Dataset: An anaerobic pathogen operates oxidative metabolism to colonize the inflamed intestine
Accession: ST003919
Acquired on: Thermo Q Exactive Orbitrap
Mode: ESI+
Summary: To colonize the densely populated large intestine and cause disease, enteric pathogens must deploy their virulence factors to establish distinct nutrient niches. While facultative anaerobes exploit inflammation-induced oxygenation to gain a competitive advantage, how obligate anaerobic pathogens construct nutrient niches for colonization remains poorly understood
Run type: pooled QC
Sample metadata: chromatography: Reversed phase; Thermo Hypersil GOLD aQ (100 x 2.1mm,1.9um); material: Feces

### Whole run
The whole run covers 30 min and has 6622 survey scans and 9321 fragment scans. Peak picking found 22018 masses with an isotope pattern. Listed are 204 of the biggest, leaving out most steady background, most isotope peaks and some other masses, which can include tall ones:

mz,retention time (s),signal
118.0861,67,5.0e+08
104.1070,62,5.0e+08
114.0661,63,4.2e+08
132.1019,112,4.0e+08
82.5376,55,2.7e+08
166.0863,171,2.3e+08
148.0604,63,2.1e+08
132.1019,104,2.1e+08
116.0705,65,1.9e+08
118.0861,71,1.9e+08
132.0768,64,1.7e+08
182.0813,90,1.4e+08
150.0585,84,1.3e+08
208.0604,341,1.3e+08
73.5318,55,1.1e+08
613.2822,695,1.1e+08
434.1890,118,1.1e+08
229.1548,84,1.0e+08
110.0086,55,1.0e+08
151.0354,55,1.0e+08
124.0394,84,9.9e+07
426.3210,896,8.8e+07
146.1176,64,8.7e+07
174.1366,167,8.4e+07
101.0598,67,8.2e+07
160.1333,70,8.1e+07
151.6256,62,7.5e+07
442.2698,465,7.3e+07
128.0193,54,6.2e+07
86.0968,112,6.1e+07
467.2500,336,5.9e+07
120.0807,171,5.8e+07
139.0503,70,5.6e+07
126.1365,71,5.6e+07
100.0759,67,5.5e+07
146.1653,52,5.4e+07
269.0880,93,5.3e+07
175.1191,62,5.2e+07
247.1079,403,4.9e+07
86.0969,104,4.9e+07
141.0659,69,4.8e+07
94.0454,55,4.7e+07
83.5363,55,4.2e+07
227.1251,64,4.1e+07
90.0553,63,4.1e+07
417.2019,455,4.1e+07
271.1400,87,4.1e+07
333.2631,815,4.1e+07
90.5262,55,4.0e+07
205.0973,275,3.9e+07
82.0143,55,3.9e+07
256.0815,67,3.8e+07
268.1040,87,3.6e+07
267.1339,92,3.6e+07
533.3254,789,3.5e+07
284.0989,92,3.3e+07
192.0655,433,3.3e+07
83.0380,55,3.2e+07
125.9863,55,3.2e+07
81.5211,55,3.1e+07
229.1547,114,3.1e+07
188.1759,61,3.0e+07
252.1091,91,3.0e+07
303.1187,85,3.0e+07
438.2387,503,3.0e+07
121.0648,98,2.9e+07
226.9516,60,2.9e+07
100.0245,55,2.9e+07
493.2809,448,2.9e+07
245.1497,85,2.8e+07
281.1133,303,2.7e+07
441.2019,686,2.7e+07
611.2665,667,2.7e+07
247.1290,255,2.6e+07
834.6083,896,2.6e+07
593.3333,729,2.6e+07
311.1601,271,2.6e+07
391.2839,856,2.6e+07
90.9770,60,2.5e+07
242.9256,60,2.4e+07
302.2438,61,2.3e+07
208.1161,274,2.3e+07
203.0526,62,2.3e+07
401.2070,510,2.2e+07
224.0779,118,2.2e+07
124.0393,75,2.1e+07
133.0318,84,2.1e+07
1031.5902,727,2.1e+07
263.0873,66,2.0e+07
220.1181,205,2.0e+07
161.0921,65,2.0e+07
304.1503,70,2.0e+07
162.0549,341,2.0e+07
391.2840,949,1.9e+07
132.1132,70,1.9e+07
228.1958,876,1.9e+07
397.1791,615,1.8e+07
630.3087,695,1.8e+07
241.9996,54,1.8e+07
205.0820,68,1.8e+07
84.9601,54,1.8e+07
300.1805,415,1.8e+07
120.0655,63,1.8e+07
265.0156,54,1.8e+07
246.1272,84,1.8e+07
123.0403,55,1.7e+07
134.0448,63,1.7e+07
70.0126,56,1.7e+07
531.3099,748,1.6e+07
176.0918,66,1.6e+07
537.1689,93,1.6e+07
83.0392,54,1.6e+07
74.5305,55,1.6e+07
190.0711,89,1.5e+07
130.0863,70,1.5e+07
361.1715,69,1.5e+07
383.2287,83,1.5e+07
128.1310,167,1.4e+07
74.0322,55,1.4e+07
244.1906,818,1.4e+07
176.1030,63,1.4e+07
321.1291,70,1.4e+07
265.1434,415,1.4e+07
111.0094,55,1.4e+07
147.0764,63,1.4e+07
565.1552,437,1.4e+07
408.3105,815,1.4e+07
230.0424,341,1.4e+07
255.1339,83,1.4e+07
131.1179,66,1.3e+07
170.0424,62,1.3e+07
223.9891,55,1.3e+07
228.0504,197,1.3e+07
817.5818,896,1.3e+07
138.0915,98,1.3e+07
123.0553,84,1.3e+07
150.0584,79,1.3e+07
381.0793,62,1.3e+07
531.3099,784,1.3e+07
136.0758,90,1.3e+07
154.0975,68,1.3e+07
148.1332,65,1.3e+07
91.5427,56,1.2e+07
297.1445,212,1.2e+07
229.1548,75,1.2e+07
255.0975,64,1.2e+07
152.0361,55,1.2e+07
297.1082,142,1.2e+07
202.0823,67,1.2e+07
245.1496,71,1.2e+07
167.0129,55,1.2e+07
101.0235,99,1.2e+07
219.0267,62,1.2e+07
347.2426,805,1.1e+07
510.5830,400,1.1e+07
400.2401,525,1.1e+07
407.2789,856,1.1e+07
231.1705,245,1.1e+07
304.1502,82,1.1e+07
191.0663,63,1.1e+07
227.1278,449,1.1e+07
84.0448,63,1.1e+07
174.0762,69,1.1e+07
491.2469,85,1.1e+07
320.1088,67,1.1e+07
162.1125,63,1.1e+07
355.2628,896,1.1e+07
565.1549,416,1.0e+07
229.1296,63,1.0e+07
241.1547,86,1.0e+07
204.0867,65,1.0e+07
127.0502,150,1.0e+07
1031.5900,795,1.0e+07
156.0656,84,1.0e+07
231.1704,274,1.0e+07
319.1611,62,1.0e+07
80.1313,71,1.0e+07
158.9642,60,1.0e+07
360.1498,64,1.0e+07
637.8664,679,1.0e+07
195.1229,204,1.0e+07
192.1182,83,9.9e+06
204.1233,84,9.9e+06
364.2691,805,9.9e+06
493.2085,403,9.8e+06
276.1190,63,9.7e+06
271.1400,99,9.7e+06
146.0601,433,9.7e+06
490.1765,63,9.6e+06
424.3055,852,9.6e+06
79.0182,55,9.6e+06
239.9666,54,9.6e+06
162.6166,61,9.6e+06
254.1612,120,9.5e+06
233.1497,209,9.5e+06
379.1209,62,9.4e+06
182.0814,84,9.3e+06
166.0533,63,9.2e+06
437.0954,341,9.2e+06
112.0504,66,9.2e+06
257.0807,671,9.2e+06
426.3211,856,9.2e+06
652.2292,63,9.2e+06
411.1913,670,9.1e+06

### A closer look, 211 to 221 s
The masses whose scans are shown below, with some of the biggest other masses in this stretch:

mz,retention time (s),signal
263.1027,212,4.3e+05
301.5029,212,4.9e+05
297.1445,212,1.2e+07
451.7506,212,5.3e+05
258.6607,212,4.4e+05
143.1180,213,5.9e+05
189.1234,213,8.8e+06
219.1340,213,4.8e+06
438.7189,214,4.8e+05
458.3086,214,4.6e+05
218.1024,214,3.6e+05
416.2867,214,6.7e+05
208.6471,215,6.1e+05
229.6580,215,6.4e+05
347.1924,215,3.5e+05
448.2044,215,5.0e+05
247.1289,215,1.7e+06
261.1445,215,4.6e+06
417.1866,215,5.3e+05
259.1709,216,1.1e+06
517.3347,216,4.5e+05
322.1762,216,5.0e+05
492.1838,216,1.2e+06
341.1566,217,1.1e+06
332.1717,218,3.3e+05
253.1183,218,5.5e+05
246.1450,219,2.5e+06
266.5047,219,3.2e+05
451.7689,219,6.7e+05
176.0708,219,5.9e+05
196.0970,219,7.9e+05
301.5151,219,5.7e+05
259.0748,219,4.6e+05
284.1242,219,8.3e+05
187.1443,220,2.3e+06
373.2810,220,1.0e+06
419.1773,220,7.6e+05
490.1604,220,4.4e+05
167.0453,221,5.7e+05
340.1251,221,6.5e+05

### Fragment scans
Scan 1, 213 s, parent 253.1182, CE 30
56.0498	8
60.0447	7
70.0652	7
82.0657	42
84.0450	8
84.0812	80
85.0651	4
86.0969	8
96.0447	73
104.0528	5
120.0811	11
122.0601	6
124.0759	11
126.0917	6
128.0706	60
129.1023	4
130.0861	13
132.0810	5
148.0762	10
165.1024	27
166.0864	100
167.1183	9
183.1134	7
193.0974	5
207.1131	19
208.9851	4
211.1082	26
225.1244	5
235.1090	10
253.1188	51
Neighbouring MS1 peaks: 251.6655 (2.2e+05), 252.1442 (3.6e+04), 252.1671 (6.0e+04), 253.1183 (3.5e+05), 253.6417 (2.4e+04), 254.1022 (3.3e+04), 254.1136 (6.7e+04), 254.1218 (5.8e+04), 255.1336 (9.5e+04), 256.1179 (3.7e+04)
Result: Ion formula C12H17N2O4+; adduct and structure open. Confidence 0.99. Likely class: Carboxylic acids and derivatives.
Assigned peaks:
253.1188: C12H17N2O4+ precursor
225.1244: C11H17N2O3+
211.1082: C10H15N2O3+
207.1131: C11H15N2O2+
193.0974: C10H13N2O2+
183.1134: C9H15N2O2+
167.1183: C9H15N2O+
166.0864: C9H12NO2+
165.1024: C9H13N2O+
148.0762: C9H10NO+
132.0810: C9H10N+
130.0861: C6H12NO2+
129.1023: C6H13N2O+
128.0706: C6H10NO2+
126.0917: C7H12NO+
124.0759: C7H10NO+
122.0601: C7H8NO+
120.0811: C8H10N+
96.0447: C5H6NO+
86.0969: C5H12N+
85.0651: C5H9O+
84.0812: C5H10N+
84.0450: C4H6NO+
82.0657: C5H8N+
70.0652: C4H8N+
60.0447: C2H6NO+
56.0498: C3H6N+

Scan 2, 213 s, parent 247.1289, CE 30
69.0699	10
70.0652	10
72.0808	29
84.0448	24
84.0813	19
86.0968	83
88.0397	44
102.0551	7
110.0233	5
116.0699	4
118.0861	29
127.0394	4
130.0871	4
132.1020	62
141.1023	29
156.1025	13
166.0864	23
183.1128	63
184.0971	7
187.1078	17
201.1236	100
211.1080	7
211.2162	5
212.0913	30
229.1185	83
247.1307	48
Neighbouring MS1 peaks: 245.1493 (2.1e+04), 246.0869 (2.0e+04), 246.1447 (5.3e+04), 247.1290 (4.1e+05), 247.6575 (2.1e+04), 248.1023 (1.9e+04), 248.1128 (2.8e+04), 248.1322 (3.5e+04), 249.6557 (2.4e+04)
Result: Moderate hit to aspartylleucine, CC(C)CC(NC(=O)C(N)CC(=O)O)C(=O)O; C10H18N2O5 as [M+H]+. The formula is firmer than the structure. (Organic acids and derivatives > Carboxylic acids and derivatives).
Assigned peaks:
247.1307: C10H19N2O5+ precursor
229.1185: C10H17N2O4+
212.0913: C10H14NO4+
201.1236: C9H17N2O3+
187.1078: C8H15N2O3+
184.0971: C9H14NO3+
183.1128: C9H15N2O2+
166.0864: C9H12NO2+
156.1025: C8H14NO2+
141.1023: C7H13N2O+
132.1020: C6H14NO2+
116.0699: C5H10NO2+
110.0233: C5H4NO2+
88.0397: C3H6NO2+
86.0968: C5H12N+
84.0813: C5H10N+
84.0448: C4H6NO+
72.0808: C4H10N+
70.0652: C4H8N+
69.0699: C5H9+

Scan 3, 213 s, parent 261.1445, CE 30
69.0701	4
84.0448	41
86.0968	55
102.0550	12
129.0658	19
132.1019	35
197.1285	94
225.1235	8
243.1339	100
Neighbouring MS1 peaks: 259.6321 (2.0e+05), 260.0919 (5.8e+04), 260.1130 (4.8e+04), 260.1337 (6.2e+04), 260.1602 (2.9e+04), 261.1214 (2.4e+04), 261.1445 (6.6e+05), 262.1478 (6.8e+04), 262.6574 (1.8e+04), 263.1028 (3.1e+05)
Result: C11H21N2O5+; most likely C11H20N2O5 as [M+H]+. No structure assigned. Confidence 0.97. Likely class: Carboxylic acids and derivatives.
Possible structures for C11H20N2O5 [M+H]+ (probability):
glutamylisoleucine, CCC(C)C(NC(=O)C(N)CCC(=O)O)C(=O)O (0.43)
Glu-Leu, CC(C)CC(NC(=O)C(N)CCC(=O)O)C(=O)O (0.03)
gamma-Glu-Ile, CCC(C)C(NC(=O)CCC(N)C(=O)O)C(=O)O (0.03)
other (0.51)
Assigned peaks:
243.1339: C11H19N2O4+
225.1235: C11H17N2O3+
197.1285: C10H17N2O2+
132.1019: C6H14NO2+
129.0658: C5H9N2O2+
102.0550: C4H8NO2+
86.0968: C5H12N+
84.0448: C4H6NO+
69.0701: C5H9+

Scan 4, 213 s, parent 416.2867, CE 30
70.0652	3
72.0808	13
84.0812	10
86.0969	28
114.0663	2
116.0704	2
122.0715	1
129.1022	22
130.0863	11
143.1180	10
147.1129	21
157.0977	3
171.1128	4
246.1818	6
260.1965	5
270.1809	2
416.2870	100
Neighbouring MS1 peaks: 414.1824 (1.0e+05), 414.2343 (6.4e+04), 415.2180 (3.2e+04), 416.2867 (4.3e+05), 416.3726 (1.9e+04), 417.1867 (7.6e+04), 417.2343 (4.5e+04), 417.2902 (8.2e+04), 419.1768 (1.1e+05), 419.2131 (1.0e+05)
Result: C19H38N5O5+; most likely C19H37N5O5 as [M+H]+. No structure assigned. Confidence 0.98. Likely class: Polypeptides.
Assigned peaks:
416.2870: C19H38N5O5+ precursor
270.1809: C13H24N3O3+
260.1965: C12H26N3O3+
246.1818: C11H24N3O3+
171.1128: C8H15N2O2+
157.0977: C7H13N2O2+
147.1129: C6H15N2O2+
143.1180: C7H15N2O+
130.0863: C6H12NO2+
129.1022: C6H13N2O+
122.0715: C6H8N3+
116.0704: C5H10NO2+
114.0663: C4H8N3O+
86.0969: C5H12N+
84.0812: C5H10N+
72.0808: C4H10N+
70.0652: C4H8N+

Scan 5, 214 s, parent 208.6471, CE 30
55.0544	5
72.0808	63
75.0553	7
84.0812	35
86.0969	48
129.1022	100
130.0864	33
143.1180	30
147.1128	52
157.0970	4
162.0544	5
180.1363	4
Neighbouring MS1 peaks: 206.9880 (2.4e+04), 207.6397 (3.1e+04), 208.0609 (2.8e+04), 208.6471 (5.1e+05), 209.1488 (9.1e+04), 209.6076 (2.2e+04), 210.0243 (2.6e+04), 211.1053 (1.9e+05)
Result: No annotation.

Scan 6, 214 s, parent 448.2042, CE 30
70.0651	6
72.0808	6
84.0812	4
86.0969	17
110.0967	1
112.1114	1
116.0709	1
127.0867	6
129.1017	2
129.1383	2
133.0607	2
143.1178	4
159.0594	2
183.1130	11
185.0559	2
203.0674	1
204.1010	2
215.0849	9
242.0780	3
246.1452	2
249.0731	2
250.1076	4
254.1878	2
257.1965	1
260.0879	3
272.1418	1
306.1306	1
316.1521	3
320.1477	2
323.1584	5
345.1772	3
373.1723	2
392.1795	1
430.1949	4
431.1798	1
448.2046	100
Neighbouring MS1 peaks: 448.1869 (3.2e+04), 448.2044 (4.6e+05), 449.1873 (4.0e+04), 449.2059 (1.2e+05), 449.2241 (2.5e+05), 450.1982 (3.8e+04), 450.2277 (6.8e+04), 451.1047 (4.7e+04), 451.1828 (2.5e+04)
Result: Precursor loses H2O to 430.1949, C2H5NO2 to 373.1723. Fragments with one fitting formula: 143.1178 C7H15N2O+, 129.1383 C7H17N2+, 127.0867 C6H11N2O+, 116.0709 C5H10NO2+, 110.0967 C7H12N+, 86.0969 C5H12N+, 84.0812 C5H10N+, 72.0808 C4H10N+, 70.0651 C4H8N+. Commonly read as 86.0969 (leucine or isoleucine immonium), 84.0812 (lysine or pipecolate immonium), 70.0651 (proline immonium), though other structures fit. Tentative formulas, best first: C18H34N5O4S2+ 0.15.

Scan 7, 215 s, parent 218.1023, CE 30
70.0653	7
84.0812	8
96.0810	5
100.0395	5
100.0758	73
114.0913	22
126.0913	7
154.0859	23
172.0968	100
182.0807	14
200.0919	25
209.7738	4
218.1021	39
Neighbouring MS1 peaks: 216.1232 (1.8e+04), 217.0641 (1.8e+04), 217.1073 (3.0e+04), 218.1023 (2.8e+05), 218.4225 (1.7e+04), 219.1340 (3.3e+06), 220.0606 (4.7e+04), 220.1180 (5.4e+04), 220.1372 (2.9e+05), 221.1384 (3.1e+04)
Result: Level 3: related to the [M+H]+ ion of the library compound, CC(NC(C(=O)O)C(C)O)C(=O)O, with +C2H2 (+26.0157 Da). Likely C9H15NO5, observed as [M+H]+. Reads as C2H2 more (two carbons and a double bond). The formula is firmer than the structure.
Assigned peaks:
218.1021: C9H16NO5+ precursor
200.0919: C9H14NO4+
182.0807: C9H12NO3+
172.0968: C8H14NO3+
154.0859: C8H12NO2+
126.0913: C7H12NO+
100.0758: C5H10NO+
84.0812: C5H10N+

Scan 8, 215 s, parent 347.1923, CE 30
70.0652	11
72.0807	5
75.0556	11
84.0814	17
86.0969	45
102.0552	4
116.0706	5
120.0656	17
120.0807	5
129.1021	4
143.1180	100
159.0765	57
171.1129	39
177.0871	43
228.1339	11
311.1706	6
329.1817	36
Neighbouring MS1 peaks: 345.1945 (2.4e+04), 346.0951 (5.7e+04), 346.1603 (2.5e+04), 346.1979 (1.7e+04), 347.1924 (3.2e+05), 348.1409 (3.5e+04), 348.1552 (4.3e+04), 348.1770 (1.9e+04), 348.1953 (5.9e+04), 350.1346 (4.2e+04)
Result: C14H27N4O6+; most likely C14H26N4O6 as [M+H]+. No structure assigned. Confidence 0.98. Likely class: Polypeptides.
Assigned peaks:
329.1817: C14H25N4O5+
311.1706: C14H23N4O4+
228.1339: C10H18N3O3+
177.0871: C6H13N2O4+
171.1129: C8H15N2O2+
159.0765: C6H11N2O3+
143.1180: C7H15N2O+
129.1021: C6H13N2O+
120.0807: C8H10N+
120.0656: C4H10NO3+
116.0706: C5H10NO2+
102.0552: C4H8NO2+
86.0969: C5H12N+
84.0814: C5H10N+
75.0556: C2H7N2O+
72.0807: C4H10N+
70.0652: C4H8N+

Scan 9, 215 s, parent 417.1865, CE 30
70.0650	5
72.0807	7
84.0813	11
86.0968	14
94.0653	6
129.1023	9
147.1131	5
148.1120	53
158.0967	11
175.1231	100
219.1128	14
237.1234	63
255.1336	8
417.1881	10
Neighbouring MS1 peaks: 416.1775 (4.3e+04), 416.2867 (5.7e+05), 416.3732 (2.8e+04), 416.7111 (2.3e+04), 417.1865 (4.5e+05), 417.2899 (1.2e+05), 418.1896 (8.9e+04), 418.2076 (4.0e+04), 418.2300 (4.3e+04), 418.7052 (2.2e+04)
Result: Precursor loses C6H12O6 to 237.1234. Tentative formulas, best first: C18H29N2O9+ 0.88. The first would be C18H28N2O9 as [M+H]+. If C18H29N2O9+: assigned ions: 255.1336 C12H19N2O4+, 237.1234 C12H17N2O3+, 219.1128 C12H15N2O2+, 175.1231 C11H15N2+, 158.0967 C11H12N+, 148.1120 C10H14N+, 147.1131 C6H15N2O2+, 129.1023 C6H13N2O+, 94.0653 C6H8N+, 86.0968 C5H12N+, 84.0813 C5H10N+, 72.0807 C4H10N+, 70.0650 C4H8N+.

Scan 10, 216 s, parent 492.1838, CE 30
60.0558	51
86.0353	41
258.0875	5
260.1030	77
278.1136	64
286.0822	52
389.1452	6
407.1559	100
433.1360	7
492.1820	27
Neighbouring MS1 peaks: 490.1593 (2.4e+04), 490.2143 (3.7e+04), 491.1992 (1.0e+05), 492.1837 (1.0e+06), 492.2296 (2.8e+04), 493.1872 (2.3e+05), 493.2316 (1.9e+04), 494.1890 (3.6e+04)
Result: No confident match or formula.

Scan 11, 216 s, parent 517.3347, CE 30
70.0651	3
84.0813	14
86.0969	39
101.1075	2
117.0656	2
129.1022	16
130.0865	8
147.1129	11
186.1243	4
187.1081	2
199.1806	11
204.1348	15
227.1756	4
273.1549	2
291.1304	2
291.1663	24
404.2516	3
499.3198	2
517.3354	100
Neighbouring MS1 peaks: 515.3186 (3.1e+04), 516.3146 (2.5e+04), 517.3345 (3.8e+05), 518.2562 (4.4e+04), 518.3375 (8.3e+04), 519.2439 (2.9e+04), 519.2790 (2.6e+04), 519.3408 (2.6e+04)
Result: C23H45N6O7+; most likely C23H44N6O7 as [M+H]+. No structure assigned. Confidence 0.88. Likely class: Polypeptides.
Assigned peaks:
517.3354: C23H45N6O7+ precursor
404.2516: C17H34N5O6+
291.1663: C11H23N4O5+
291.1304: C10H19N4O6+
273.1549: C11H21N4O4+
227.1756: C12H23N2O2+
204.1348: C8H18N3O3+
199.1806: C11H23N2O+
187.1081: C8H15N2O3+
186.1243: C8H16N3O2+
147.1129: C6H15N2O2+
130.0865: C6H12NO2+
129.1022: C6H13N2O+
117.0656: C4H9N2O2+
101.1075: C5H13N2+
86.0969: C5H12N+
84.0813: C5H10N+
70.0651: C4H8N+

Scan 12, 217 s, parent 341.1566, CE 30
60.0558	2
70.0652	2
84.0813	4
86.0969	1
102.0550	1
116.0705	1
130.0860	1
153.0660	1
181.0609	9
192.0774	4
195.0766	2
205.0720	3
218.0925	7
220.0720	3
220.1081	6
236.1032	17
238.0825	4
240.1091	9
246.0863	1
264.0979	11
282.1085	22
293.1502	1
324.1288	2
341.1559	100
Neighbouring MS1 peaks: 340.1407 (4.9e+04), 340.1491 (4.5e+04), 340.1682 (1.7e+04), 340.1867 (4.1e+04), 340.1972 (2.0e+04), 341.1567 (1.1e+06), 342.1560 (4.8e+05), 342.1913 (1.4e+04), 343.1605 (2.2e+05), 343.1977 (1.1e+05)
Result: Tentative formulas, best first: C13H21N6O5+ 0.68. The first would be C13H20N6O5 as [M+H]+. If C13H21N6O5+: fragments: 282.1085 C12H16N3O5+, 264.0979 C12H14N3O4+, 240.1091 C9H14N5O3+, 238.0825 C10H12N3O4+, 236.1032 C11H14N3O3+, 220.1081 C11H14N3O2+, 220.0720 C10H10N3O3+, 218.0925 C11H12N3O2+, 205.0720 C9H9N4O2+, 195.0766 C9H11N2O3+, 192.0774 C9H10N3O2+, 181.0609 C8H9N2O3+, 153.0660 C7H9N2O2+, 130.0860 C6H12NO2+, 116.0705 C5H10NO2+, 102.0550 C4H8NO2+, 86.0969 C5H12N+, 84.0813 C5H10N+, 70.0652 C4H8N+.

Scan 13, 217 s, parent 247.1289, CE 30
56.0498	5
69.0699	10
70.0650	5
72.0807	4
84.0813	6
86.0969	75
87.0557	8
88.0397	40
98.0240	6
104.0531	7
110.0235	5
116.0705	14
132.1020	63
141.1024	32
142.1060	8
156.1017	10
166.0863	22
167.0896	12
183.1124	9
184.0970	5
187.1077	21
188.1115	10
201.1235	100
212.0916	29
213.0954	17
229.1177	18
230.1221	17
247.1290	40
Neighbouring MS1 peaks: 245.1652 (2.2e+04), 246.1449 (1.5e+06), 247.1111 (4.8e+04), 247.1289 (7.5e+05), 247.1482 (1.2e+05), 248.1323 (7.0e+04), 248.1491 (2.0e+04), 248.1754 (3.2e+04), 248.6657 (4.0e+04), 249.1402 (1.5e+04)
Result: Level 2: aspartylleucine | C10H18N2O5 | [M+H]+ | CC(C)CC(NC(=O)C(N)CC(=O)O)C(=O)O A positional isomer or stereoisomer could give the same spectrum. Compound class: Organic acids and derivatives / Carboxylic acids and derivatives.
Assigned peaks:
247.1290: C10H19N2O5+ precursor
229.1177: C10H17N2O4+
212.0916: C10H14NO4+
201.1235: C9H17N2O3+
187.1077: C8H15N2O3+
184.0970: C9H14NO3+
183.1124: C9H15N2O2+
166.0863: C9H12NO2+
156.1017: C8H14NO2+
141.1024: C7H13N2O+
132.1020: C6H14NO2+
116.0705: C5H10NO2+
110.0235: C5H4NO2+
98.0240: C4H4NO2+
88.0397: C3H6NO2+
87.0557: C3H7N2O+
86.0969: C5H12N+
84.0813: C5H10N+
72.0807: C4H10N+
70.0650: C4H8N+
69.0699: C5H9+
56.0498: C3H6N+

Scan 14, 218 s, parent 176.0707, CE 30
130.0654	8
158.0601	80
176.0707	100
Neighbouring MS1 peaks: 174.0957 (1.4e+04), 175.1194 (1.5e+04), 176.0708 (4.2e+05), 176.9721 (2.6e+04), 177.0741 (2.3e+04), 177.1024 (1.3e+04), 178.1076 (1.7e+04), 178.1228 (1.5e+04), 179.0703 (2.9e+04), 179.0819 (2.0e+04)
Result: C10H10NO2+; most likely C10H9NO2 as [M+H]+. No structure assigned. Confidence 0.89.
Assigned peaks:
176.0707: C10H10NO2+ precursor
158.0601: C10H8NO+
130.0654: C9H8N+

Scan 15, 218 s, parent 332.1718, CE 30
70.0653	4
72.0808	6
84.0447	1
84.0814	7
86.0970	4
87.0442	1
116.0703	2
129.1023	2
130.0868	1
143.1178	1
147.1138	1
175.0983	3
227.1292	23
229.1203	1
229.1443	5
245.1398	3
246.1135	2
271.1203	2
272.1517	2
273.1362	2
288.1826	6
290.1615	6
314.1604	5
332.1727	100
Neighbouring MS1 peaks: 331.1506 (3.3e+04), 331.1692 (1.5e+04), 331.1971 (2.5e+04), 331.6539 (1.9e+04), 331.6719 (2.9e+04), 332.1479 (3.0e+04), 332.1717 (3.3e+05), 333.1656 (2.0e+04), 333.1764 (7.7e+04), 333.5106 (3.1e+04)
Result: Best ion formula, uncertain: C16H22N5O3+. Confidence 0.83.
Assigned peaks:
332.1727: C16H22N5O3+ precursor
314.1604: C16H20N5O2+
290.1615: C14H20N5O2+
288.1826: C15H22N5O+
246.1135: C14H16NO3+
245.1398: C13H17N4O+
229.1443: C13H17N4+
227.1292: C13H15N4+
175.0983: C9H11N4+
147.1138: C6H15N2O2+
143.1178: C7H15N2O+
130.0868: C6H12NO2+
129.1023: C6H13N2O+
116.0703: C5H10NO2+
87.0442: C4H7O2+
86.0970: C5H12N+
84.0814: C5H10N+
84.0447: C4H6NO+
72.0808: C4H10N+
70.0653: C4H8N+

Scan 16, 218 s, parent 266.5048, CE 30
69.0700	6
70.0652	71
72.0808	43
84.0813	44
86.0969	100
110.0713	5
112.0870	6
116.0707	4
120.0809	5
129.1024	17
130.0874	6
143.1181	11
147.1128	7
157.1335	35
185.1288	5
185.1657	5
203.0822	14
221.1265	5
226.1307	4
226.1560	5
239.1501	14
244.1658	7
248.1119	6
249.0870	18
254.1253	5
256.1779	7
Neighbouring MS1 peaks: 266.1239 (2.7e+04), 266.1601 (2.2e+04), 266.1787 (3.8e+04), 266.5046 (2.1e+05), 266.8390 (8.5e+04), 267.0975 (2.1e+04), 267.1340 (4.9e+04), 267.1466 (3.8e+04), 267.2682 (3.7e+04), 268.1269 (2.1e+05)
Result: No annotation. The spectrum may be mixed.

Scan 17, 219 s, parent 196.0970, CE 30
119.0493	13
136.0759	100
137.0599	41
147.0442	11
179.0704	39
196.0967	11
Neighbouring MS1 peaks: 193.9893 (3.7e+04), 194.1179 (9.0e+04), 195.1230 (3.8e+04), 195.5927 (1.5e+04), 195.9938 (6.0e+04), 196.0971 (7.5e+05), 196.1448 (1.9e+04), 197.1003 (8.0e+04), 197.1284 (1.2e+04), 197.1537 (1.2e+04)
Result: [M+H]+, C10H13NO3, COC(=O)C(N)Cc1ccc(O)cc1, Tyrosine methyl ester [level 2]. Belongs to Organic acids and derivatives / Carboxylic acids and derivatives.
Assigned peaks:
196.0967: C10H14NO3+ precursor
179.0704: C10H11O3+
147.0442: C9H7O2+
137.0599: C8H9O2+
136.0759: C8H10NO+ tyrosine immonium
119.0493: C8H7O+

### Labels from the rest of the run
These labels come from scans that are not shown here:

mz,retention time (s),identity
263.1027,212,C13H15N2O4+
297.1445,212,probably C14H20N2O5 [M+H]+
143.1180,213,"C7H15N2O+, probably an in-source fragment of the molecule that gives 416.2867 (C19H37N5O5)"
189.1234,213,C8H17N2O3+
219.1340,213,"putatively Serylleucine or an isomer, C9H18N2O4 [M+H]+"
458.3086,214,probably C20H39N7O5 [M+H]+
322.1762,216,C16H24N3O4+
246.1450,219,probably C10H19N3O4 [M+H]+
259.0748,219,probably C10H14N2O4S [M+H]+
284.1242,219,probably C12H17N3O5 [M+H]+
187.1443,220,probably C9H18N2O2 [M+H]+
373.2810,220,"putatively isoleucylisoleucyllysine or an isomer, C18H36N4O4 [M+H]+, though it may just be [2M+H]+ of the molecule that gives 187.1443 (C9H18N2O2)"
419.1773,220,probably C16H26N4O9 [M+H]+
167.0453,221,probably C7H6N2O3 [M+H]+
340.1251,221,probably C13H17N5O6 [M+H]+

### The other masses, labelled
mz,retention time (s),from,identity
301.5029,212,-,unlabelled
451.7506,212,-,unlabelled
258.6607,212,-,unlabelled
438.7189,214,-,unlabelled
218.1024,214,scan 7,probably C9H15NO5 [M+H]+
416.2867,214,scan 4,probably C19H37N5O5 [M+H]+
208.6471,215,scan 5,unlabelled
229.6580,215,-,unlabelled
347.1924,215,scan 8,probably C14H26N4O6 [M+H]+
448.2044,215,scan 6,unlabelled
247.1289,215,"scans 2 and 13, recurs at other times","putatively aspartylleucine or an isomer, C10H18N2O5 [M+H]+ (perhaps background, or a peak's tail)"
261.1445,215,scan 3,probably C11H20N2O5 [M+H]+
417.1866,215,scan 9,unlabelled
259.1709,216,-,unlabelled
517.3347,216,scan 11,probably C23H44N6O7 [M+H]+
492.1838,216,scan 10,unlabelled
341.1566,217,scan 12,unlabelled
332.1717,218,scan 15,tentatively C16H22N5O3+
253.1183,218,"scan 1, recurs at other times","C12H17N2O4+ (perhaps background, or a peak's tail)"
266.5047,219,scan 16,unlabelled
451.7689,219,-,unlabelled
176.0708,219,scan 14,probably C10H9NO2 [M+H]+
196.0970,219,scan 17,"putatively Tyrosine methyl ester, C10H13NO3 [M+H]+"
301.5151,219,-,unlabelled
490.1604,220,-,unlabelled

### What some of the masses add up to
- At 214 s, 2 masses probably come from one molecule, C19H37N5O5: 416.2867 [M+H]+ and 143.1180 fragment.